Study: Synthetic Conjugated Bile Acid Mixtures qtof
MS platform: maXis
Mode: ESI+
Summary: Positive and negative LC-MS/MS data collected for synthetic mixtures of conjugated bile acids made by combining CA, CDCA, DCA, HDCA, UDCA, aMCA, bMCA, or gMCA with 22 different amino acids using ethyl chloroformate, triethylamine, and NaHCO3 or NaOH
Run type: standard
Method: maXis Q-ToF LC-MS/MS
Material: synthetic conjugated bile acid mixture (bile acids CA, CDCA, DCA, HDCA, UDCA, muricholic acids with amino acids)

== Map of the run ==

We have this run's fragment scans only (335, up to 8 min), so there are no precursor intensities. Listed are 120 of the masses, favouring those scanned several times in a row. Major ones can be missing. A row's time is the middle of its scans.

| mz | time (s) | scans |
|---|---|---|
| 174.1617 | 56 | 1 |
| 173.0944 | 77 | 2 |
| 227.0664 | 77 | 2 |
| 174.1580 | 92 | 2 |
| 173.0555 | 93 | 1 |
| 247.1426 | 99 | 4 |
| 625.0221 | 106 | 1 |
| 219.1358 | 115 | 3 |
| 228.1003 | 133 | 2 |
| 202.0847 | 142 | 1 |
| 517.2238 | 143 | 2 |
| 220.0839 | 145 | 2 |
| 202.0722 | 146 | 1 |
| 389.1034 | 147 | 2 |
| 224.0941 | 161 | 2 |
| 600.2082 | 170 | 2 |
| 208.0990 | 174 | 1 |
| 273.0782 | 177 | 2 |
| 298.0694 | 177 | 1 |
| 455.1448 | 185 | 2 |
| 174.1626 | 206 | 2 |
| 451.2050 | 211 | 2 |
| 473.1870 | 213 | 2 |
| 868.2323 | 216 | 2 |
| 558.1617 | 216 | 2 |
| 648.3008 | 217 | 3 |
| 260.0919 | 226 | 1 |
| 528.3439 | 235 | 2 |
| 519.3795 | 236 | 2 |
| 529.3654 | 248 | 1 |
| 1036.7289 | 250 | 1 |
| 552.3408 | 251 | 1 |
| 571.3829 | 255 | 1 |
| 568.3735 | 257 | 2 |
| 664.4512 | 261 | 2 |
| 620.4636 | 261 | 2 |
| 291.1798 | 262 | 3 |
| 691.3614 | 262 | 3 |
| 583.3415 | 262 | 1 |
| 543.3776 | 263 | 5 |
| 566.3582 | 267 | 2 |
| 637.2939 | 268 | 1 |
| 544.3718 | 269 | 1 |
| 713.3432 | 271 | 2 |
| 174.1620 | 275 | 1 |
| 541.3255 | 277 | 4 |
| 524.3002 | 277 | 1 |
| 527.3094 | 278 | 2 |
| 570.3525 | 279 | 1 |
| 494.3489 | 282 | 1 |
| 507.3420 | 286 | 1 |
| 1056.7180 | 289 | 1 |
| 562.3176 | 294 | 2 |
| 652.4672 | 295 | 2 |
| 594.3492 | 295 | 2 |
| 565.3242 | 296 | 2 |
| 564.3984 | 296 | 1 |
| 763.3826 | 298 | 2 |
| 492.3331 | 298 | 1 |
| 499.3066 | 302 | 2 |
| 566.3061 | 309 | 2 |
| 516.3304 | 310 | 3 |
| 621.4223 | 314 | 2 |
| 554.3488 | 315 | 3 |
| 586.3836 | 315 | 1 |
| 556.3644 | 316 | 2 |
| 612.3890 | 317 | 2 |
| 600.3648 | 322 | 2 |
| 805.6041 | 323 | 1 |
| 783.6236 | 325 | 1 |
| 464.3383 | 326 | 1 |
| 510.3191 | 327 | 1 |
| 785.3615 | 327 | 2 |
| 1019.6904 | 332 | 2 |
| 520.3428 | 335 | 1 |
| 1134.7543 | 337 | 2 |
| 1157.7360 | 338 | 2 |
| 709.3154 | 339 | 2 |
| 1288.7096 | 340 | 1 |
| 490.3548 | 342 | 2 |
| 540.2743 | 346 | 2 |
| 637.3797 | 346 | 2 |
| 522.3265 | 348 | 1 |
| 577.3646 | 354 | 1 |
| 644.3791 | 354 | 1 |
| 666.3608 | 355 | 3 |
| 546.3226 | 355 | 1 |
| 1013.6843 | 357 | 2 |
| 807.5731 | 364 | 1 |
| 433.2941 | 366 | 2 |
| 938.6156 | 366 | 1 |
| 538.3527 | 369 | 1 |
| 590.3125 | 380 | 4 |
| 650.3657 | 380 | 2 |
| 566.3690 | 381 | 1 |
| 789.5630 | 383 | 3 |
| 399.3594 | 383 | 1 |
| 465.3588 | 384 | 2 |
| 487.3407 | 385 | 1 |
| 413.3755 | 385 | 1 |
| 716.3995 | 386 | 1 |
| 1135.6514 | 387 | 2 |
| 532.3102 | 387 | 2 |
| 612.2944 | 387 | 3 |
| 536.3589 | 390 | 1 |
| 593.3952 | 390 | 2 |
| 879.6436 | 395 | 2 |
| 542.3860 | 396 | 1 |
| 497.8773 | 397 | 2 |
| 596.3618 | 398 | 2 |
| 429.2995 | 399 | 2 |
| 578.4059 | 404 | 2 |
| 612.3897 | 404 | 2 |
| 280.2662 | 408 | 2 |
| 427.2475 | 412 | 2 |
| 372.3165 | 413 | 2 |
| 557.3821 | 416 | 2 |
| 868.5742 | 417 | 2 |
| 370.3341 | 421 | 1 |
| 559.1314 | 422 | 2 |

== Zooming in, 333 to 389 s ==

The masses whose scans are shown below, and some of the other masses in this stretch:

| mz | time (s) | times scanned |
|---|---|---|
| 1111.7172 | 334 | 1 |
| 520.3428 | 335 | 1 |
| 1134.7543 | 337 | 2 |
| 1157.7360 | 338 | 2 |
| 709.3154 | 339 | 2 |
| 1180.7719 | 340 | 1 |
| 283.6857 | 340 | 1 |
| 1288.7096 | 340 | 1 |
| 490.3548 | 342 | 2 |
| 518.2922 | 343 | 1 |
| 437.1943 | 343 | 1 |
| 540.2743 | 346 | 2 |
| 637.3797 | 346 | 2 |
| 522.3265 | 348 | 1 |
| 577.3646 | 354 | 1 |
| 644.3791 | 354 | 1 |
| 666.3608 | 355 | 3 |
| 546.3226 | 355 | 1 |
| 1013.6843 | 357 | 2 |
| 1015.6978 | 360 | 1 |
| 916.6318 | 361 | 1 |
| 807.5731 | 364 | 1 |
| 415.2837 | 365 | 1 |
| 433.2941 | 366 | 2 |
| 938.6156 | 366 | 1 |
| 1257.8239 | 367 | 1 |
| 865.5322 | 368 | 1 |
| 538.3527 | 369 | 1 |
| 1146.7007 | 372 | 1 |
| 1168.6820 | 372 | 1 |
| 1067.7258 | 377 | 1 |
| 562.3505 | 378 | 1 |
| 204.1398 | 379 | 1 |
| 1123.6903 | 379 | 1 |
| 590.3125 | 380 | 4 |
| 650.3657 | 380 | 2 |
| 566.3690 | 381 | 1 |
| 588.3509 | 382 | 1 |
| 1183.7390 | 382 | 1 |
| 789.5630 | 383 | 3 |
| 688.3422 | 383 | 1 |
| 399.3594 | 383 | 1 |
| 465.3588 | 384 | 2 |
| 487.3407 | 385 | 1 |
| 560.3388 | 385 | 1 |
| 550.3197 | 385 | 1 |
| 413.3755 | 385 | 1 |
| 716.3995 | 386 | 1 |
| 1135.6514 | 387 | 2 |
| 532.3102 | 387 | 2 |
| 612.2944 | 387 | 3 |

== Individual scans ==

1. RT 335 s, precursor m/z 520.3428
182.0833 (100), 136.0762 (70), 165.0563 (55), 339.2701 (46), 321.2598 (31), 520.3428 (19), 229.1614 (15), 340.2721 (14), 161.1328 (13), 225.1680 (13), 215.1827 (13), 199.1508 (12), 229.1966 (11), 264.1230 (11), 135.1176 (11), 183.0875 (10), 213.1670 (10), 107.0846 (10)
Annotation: The ion is C33H46NO4+. Class: Steroids and steroid derivatives.
Fragment ions: 107.0846: C8H11+ | 135.1176: C10H15+ | 136.0762: C8H10NO+ | 161.1328: C12H17+ | 165.0563: C9H9O3+ | 182.0833: C9H12NO3+ | 199.1508: C15H19+ | 213.1670: C16H21+ | 215.1827: C16H23+ | 229.1614: C16H21O+ | 229.1966: C17H25+ | 264.1230: C14H18NO4+ | 321.2598: C24H33+ | 339.2701: C24H35O+ | 520.3428: C33H46NO4+ precursor

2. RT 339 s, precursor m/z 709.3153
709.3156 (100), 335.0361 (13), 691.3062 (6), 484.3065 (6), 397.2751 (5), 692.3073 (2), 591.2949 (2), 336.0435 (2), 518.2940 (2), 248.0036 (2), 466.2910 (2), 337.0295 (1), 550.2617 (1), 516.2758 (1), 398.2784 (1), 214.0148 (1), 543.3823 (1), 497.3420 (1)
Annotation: Formula candidates: C41H45N2O9+, score 0.20; C29H49N4O16+, score 0.16; C32H50N2NaO14+, score 0.12. Neutral losses: H2O to 691.3062.

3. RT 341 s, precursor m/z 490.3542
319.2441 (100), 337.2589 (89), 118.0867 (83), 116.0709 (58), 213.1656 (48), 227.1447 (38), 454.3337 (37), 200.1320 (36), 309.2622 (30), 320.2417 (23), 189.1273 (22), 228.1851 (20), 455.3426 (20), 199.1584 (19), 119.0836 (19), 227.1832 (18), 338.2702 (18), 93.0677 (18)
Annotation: The ion is C29H48NO5+.
Fragment ions: 116.0709: C5H10NO2+ | 118.0867: C5H12NO2+ | 189.1273: C13H17O+ | 213.1656: C16H21+ | 227.1447: C16H19O+ | 309.2622: C23H33+ | 320.2417: C16H34NO5+ | 338.2702: C20H36NO3+ | 454.3337: C29H44NO3+

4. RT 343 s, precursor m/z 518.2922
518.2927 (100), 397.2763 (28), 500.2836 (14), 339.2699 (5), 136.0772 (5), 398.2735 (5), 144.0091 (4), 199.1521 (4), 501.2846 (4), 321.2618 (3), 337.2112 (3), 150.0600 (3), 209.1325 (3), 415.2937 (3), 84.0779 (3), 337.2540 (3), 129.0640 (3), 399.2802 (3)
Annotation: Likely Cys-DCA, CC(CCC(=O)NC(CS)C(=O)O)C1CCC2C3CCC4CC(O)CCC4(C)C3CC(O)C12C or a close isomer (C27H45NO5S, [M+Na]+). Class: Steroids and steroid derivatives.
Fragment ions: 136.0772: C8H10NO+ | 150.0600: C5H12NO2S+ | 199.1521: C12H23S+ | 337.2112: C21H30NaO2+ | 500.2836: C27H43NNaO4S+
Possible structures for C27H45NO5S [M+Na]+ (probability): Cys-DCA, CC(CCC(=O)NC(CS)C(=O)O)C1CCC2C3CCC4CC(O)CCC4(C)C3CC(O)C12C, p=40% | Cys-UDCA, CC(CCC(=O)NC(CS)C(=O)O)C1CCC2C3C(O)CC4CC(O)CCC4(C)C3CCC12C, p=4% | CC(CCC(=O)NC(CS)C(=O)O)C1CCC2C3C(O)CC4CCCCC4(C)C3CC(O)C12C (in silico), p=3% | not listed, p=53%

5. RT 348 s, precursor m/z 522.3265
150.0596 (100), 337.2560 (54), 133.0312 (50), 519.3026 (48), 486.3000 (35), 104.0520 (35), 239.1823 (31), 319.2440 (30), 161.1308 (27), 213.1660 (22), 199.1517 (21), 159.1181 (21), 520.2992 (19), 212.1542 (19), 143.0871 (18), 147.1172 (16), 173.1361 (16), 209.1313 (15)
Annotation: Likely formula C29H47NO5S ([M+H]+, ion C29H48NO5S+). Class: Steroids and steroid derivatives.
Fragment ions: 104.0520: C4H10NS+ | 133.0312: C5H9O2S+ | 143.0871: C11H11+ | 147.1172: C11H15+ | 150.0596: C5H12NO2S+ | 159.1181: C12H15+ | 173.1361: C10H21S+ | 199.1517: C12H23S+ | 209.1313: C16H17+ | 319.2440: C21H35S+ | 486.3000: C29H44NO3S+

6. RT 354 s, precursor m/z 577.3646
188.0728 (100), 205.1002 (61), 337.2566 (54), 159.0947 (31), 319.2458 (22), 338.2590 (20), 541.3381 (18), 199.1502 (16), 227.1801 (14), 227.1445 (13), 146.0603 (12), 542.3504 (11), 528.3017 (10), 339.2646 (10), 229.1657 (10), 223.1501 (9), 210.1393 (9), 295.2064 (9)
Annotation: Best ion formula, uncertain: C35H49N2O5+. This scan alone may not settle the call.
Fragment ions: 146.0603: C9H8NO+ | 188.0728: C11H10NO2+ | 199.1502: C15H19+ | 223.1501: C17H19+ | 227.1445: C16H19O+ | 227.1801: C17H23+ | 295.2064: C21H27O+ | 337.2566: C24H33O+ | 339.2646: C19H35N2O3+

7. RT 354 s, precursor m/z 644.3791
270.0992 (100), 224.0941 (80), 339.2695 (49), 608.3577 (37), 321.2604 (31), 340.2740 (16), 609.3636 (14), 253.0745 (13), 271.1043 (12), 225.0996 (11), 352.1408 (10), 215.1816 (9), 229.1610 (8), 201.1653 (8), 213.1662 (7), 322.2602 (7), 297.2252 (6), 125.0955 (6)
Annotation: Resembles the [M+H]+ spectrum of Val-DCA (CC(C)C(NC(=O)CCC(C)C1CCC2C3CCC4CC(O)CCC4(C)C3CC(O)C12C)C(=O)O, m/z 492.3684); the precursor differs by +C7H4O4. So [M+H]+ of C36H53NO9. Treat the relationship as a lead only.
Fragment ions: 201.1653: C15H21+ | 213.1662: C16H21+ | 215.1816: C16H23+ | 229.1610: C16H21O+ | 270.0992: C12H16NO6+ | 297.2252: C21H29O+ | 321.2604: C24H33+ | 322.2602: C16H36NO5+ | 339.2695: C24H35O+ | 352.1408: C17H22NO7+ | 608.3577: C36H50NO7+

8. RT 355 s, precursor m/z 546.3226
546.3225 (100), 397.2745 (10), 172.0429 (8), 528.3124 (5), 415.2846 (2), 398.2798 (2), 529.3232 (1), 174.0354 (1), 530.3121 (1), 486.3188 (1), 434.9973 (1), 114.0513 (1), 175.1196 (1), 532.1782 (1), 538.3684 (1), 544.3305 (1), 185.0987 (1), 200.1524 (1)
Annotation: Likely Met-DCA, CSCCC(NC(=O)CCC(C)C1CCC2C3CCC4CC(O)CCC4(C)C3CC(O)C12C)C(=O)O or a close isomer (C29H49NO5S, [M+Na]+).
Fragment ions: 114.0513: C3H9NNaO2+ | 528.3124: C29H47NNaO4S+ | 546.3225: C29H49NNaO5S+ precursor

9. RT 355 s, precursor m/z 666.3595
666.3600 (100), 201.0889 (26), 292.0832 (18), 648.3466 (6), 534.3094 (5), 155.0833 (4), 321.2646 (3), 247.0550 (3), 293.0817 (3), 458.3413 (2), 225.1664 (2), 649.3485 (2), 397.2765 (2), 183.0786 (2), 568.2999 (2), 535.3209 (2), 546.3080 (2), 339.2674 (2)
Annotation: Elutes with scan 7, and together they fit one molecule, C36H53NO9, as [M+H]+ there and [M+Na]+ here. Without that clue: Formula candidates: C33H52N3O11+, score 0.14. Neutral losses: H2O to 648.3466.

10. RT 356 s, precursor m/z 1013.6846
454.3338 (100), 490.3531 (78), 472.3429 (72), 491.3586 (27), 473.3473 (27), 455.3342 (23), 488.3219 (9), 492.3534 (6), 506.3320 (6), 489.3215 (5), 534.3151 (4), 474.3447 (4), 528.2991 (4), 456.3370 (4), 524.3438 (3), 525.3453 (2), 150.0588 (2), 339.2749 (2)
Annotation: Asn-UDCA, C28H46N2O6, [2M+H]+, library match (level 2). SMILES C1CC(O)CC2CC(O)C3C(CCC4(C)C(C(C)CCC(=O)NC(CC(N)=O)C(=O)O)CCC34)C12C.
Fragment ions: 339.2749: C18H35N4O2+

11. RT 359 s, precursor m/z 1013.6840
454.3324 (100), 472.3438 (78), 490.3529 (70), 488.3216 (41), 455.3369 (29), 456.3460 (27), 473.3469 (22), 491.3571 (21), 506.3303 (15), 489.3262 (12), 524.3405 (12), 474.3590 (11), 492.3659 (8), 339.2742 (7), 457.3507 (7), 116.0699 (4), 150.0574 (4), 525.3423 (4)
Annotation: C28H46N2O6, seen as [2M+H]+. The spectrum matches Asn-UDCA, CC(CCC(=O)NC(CC(N)=O)C(=O)O)C1CCC2C3C(O)CC4CC(O)CCC4(C)C3CCC12C (MSI level 2).
Fragment ions: 150.0574: C8H8NO2+ | 339.2742: C18H35N4O2+

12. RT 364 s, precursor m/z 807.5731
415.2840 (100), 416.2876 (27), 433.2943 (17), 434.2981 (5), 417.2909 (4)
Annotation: The ion is C48H80NaO8+. Class: Steroids and steroid derivatives.

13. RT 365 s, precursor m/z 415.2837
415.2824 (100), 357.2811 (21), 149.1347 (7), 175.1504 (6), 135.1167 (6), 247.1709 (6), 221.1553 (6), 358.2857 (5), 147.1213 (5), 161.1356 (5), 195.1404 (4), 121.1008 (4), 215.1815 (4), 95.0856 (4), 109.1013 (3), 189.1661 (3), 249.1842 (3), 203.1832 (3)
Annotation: The ion is C24H40NaO4+.
Fragment ions: 95.0856: C7H11+ | 109.1013: C8H13+ | 149.1347: C11H17+ | 175.1504: C13H19+ | 189.1661: C14H21+ | 195.1404: C12H19O2+ | 215.1815: C16H23+ | 221.1553: C14H21O2+ | 247.1709: C16H23O2+ | 415.2824: C24H40NaO4+ precursor

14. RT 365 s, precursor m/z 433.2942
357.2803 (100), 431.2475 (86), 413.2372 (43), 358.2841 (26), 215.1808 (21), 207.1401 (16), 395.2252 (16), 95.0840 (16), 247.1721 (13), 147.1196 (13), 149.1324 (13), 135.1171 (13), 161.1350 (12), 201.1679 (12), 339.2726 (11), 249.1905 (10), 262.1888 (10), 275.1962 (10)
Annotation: The ion is C24H42NaO5+. This ion alone may not settle the call.
Fragment ions: 135.1171: C10H15+ | 161.1350: C12H17+ | 207.1401: C13H19O2+ | 215.1808: C16H23+ | 247.1721: C16H23O2+ | 275.1962: C16H28NaO2+ | 339.2726: C24H35O+

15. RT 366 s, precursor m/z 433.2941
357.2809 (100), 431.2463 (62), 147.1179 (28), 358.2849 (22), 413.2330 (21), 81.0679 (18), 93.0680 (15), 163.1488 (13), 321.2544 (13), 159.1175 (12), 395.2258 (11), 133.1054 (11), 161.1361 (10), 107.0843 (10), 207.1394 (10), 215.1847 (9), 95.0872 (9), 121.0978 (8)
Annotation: The ion is C24H42NaO5+. This ion alone may not settle the call.
Fragment ions: 95.0872: C7H11+ | 147.1179: C11H15+ | 159.1175: C12H15+ | 163.1488: C12H19+ | 207.1394: C13H19O2+

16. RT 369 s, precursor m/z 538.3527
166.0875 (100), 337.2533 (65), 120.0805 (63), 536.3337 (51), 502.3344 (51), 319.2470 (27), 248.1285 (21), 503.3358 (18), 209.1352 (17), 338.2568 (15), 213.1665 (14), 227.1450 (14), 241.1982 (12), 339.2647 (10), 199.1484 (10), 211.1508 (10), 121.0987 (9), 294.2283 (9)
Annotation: The ion is C33H48NO5+.
Fragment ions: 120.0805: C8H10N+ | 166.0875: C9H12NO2+ | 199.1484: C15H19+ | 209.1352: C16H17+ | 211.1508: C16H19+ | 213.1665: C16H21+ | 227.1450: C16H19O+ | 241.1982: C18H25+ | 248.1285: C14H18NO3+ | 294.2283: C14H32NO5+ | 337.2533: C24H33O+ | 502.3344: C33H44NO3+

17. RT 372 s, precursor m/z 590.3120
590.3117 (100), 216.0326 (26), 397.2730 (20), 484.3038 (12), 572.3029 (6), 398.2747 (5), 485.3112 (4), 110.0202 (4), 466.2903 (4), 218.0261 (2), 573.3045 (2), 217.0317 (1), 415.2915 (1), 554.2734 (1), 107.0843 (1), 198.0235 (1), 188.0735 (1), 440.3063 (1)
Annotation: Likely formula C30H49NO7S ([M+Na]+, ion C30H49NNaO7S+). This scan alone may not settle the call.
Fragment ions: 110.0202: C3H5NNaO2+ | 485.3112: C28H46NaO3S+ | 572.3029: C30H47NNaO6S+ | 590.3117: C30H49NNaO7S+ precursor

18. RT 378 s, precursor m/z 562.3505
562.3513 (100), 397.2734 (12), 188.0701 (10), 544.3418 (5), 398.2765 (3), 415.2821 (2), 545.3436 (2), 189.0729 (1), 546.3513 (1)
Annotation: Phe-DCA, CC(CCC(=O)NC(Cc1ccccc1)C(=O)O)C1CCC2C3CCC4CC(O)CCC4(C)C3CC(O)C12C or a close isomer (C33H49NO5, [M+Na]+).
Fragment ions: 544.3418: C33H47NNaO4+ | 562.3513: C33H49NNaO5+ precursor
Possible structures for C33H49NO5 [M+Na]+ (probability): Phe-DCA, CC(CCC(=O)NC(Cc1ccccc1)C(=O)O)C1CCC2C3CCC4CC(O)CCC4(C)C3CC(O)C12C, p=48% | Phenylalanine conjugated chenodeoxycholic acid, CC(CCC(=O)NC(Cc1ccccc1)C(=O)O)C1CCC2C3C(O)CC4CC(O)CCC4(C)C3CCC12C, p=6% | CC(CCC(=O)NC(Cc1ccccc1)C(=O)O)C1CCC2C3C(O)CC4CCCCC4(C)C3CC(O)C12C (in silico), p=4% | not listed, p=42%

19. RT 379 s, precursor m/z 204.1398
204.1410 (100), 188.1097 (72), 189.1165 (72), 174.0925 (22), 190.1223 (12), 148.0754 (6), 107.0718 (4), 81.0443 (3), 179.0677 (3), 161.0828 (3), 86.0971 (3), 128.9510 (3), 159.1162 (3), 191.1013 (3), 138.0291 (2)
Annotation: Likely formula C13H17NO ([M+H]+, ion C13H18NO+).
Fragment ions: 86.0971: C5H12N+ | 148.0754: C9H10NO+ | 174.0925: C11H12NO+ | 188.1097: C12H14NO+ | 204.1410: C13H18NO+ precursor

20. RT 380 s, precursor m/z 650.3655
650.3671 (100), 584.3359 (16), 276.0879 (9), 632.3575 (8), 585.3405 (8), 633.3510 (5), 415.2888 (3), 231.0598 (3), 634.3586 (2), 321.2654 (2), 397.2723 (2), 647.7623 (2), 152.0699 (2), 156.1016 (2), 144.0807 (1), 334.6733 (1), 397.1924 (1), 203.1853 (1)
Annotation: Formula candidates: C38H52NO8+, score 0.31. Neutral losses: H2O to 632.3575.

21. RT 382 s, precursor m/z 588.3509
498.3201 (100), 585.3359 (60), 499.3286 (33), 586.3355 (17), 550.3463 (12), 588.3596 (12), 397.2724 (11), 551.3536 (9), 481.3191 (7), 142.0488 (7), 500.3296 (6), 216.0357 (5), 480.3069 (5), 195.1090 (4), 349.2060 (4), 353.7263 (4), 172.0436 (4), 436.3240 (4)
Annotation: Formula candidates: C31H51NNaO8+, score 0.09.

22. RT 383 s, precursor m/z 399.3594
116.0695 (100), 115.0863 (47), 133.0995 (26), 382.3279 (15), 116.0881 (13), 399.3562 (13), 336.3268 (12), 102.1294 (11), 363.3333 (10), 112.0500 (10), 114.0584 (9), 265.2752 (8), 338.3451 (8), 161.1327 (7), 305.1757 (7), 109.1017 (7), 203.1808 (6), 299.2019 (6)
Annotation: [M+H]+ of C23H46N2O3; a weak lead is 5-amino-2-(octadecanoylamino)pentanoic acid, CCCCCCCCCCCCCCCCCC(=O)NC(CCCN)C(=O)O or something close to it.
Fragment ions: 102.1294: C6H16N+ | 109.1017: C8H13+ | 115.0863: C5H11N2O+ | 116.0695: C5H10NO2+ | 133.0995: C5H13N2O2+ | 161.1327: C12H17+ | 203.1808: C15H23+ | 336.3268: C22H42NO+ | 338.3451: C22H44NO+ | 399.3562: C23H47N2O3+ precursor
Possible structures for C23H46N2O3 [M+H]+ (probability): 5-amino-2-(octadecanoylamino)pentanoic acid, CCCCCCCCCCCCCCCCCC(=O)NC(CCCN)C(=O)O, p=16% | not listed, p=84%

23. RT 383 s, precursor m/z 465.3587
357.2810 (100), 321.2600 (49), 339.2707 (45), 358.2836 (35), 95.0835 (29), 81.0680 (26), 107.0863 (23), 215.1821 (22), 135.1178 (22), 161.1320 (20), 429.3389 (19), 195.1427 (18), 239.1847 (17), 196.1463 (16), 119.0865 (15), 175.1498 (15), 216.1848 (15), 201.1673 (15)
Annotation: The ion is C28H49O5+. Some main peaks are unassigned, so the spectrum may be mixed.

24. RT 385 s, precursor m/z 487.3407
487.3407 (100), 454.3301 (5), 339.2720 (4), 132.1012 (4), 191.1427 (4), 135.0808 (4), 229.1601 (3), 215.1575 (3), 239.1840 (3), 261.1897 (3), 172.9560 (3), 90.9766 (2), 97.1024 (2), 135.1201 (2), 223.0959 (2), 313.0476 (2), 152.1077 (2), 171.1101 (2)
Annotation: The ion is C28H48NaO5+. This ion alone may not settle the call.

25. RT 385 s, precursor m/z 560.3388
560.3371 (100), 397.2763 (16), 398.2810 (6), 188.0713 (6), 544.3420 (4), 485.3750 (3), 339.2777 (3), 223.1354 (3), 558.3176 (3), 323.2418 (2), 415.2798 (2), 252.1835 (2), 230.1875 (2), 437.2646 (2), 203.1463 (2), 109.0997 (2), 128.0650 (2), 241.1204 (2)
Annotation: Best ion formula, uncertain: C33H47NNaO5+. This ion alone may not settle the call.
Fragment ions: 188.0713: C11H10NO2+ | 223.1354: C13H19O3+ | 230.1875: C14H25NNa+ | 252.1835: C11H26NO5+ | 323.2418: C23H31O+ | 415.2798: C24H40NaO4+ | 437.2646: C26H38NaO4+ | 560.3371: C33H47NNaO5+ precursor

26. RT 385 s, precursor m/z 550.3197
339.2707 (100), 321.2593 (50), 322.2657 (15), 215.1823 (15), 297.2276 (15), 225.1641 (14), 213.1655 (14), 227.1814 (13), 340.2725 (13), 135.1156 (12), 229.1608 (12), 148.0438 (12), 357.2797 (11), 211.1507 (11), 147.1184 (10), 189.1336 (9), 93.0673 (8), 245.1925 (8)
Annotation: Formula candidates: C28H49NNaO6S+, score 0.09.

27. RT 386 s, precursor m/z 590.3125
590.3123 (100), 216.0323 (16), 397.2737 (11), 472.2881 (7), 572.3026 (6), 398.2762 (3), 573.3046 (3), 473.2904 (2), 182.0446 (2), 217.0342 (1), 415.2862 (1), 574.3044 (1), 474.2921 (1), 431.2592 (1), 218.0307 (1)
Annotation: Likely formula C30H49NO7S ([M+Na]+, ion C30H49NNaO7S+).
Fragment ions: 572.3026: C30H47NNaO6S+ | 590.3123: C30H49NNaO7S+ precursor

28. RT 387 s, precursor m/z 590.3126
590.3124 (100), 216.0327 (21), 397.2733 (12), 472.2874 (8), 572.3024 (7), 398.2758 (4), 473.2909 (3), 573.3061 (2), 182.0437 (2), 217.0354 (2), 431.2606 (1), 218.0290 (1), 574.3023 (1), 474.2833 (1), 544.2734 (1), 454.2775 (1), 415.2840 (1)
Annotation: Likely formula C30H49NO7S ([M+Na]+, ion C30H49NNaO7S+). Class: Steroids and steroid derivatives.
Fragment ions: 572.3024: C30H47NNaO6S+ | 590.3124: C30H49NNaO7S+ precursor

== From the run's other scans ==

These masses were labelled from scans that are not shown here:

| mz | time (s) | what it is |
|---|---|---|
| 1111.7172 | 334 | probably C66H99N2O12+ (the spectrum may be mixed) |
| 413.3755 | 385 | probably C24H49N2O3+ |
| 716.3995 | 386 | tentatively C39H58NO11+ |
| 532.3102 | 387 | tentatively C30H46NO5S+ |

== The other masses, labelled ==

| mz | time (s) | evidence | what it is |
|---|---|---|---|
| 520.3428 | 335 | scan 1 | C33H46NO4+ |
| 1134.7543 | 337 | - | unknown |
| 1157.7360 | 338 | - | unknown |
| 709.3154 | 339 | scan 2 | unknown |
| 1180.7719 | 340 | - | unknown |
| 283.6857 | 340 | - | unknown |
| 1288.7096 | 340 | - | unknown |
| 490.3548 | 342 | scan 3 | C29H48NO5+ |
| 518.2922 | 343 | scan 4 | likely Cys-DCA or an isomer, C27H45NO5S [M+Na]+ |
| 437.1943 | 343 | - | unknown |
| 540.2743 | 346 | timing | probably [M+2Na-H]+ of the molecule that gives 518.2922 (likely Cys-DCA or an isomer) |
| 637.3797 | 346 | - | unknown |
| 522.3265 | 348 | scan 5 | probably C29H47NO5S [M+H]+ |
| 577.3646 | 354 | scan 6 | tentatively C35H49N2O5+ |
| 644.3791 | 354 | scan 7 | probably C36H53NO9 [M+H]+ |
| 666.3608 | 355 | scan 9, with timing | probably [M+Na]+ of the molecule that gives 644.3791 (C36H53NO9) |
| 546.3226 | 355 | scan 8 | likely Met-DCA or an isomer, C29H49NO5S [M+Na]+ |
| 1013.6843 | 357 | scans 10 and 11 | putatively Asn-UDCA, C28H46N2O6 [2M+H]+ |
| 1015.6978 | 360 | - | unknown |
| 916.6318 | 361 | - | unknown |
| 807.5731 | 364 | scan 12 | C48H80NaO8+ |
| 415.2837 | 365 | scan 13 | C24H40NaO4+ |
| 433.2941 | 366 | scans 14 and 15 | probably C24H42NaO5+ |
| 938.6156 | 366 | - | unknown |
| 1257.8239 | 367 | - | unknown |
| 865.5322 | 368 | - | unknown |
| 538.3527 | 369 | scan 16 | C33H48NO5+ |
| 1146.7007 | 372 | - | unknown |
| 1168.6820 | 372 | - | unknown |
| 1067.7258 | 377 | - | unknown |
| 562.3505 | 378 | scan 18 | Phe-DCA or an isomer, C33H49NO5 [M+Na]+ |
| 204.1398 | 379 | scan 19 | probably C13H17NO [M+H]+ |
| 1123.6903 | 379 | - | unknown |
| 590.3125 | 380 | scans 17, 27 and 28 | probably C30H49NO7S [M+Na]+ |
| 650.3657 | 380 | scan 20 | unknown |
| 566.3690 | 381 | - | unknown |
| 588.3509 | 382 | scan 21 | unknown |
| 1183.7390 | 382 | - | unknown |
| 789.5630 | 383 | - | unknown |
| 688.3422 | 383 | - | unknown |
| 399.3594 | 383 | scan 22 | tentatively 5-amino-2-(octadecanoylamino)pentanoic acid or an isomer, C23H46N2O3 [M+H]+ |
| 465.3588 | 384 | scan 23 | probably C28H49O5+ (the spectrum may be mixed) |
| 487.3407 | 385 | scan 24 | probably C28H48NaO5+ |
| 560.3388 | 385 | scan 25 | tentatively C33H47NNaO5+ |
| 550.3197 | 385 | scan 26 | unknown |
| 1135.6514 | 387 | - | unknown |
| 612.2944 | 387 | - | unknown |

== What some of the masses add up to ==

- At 343 s, 2 masses probably come from one molecule, likely Cys-DCA or an isomer (C27H45NO5S): 518.2922 [M+Na]+ and 540.2743 [M+2Na-H]+.
- At 354 s, 2 masses probably come from one molecule, C36H53NO9: 644.3791 [M+H]+ and 666.3608 [M+Na]+.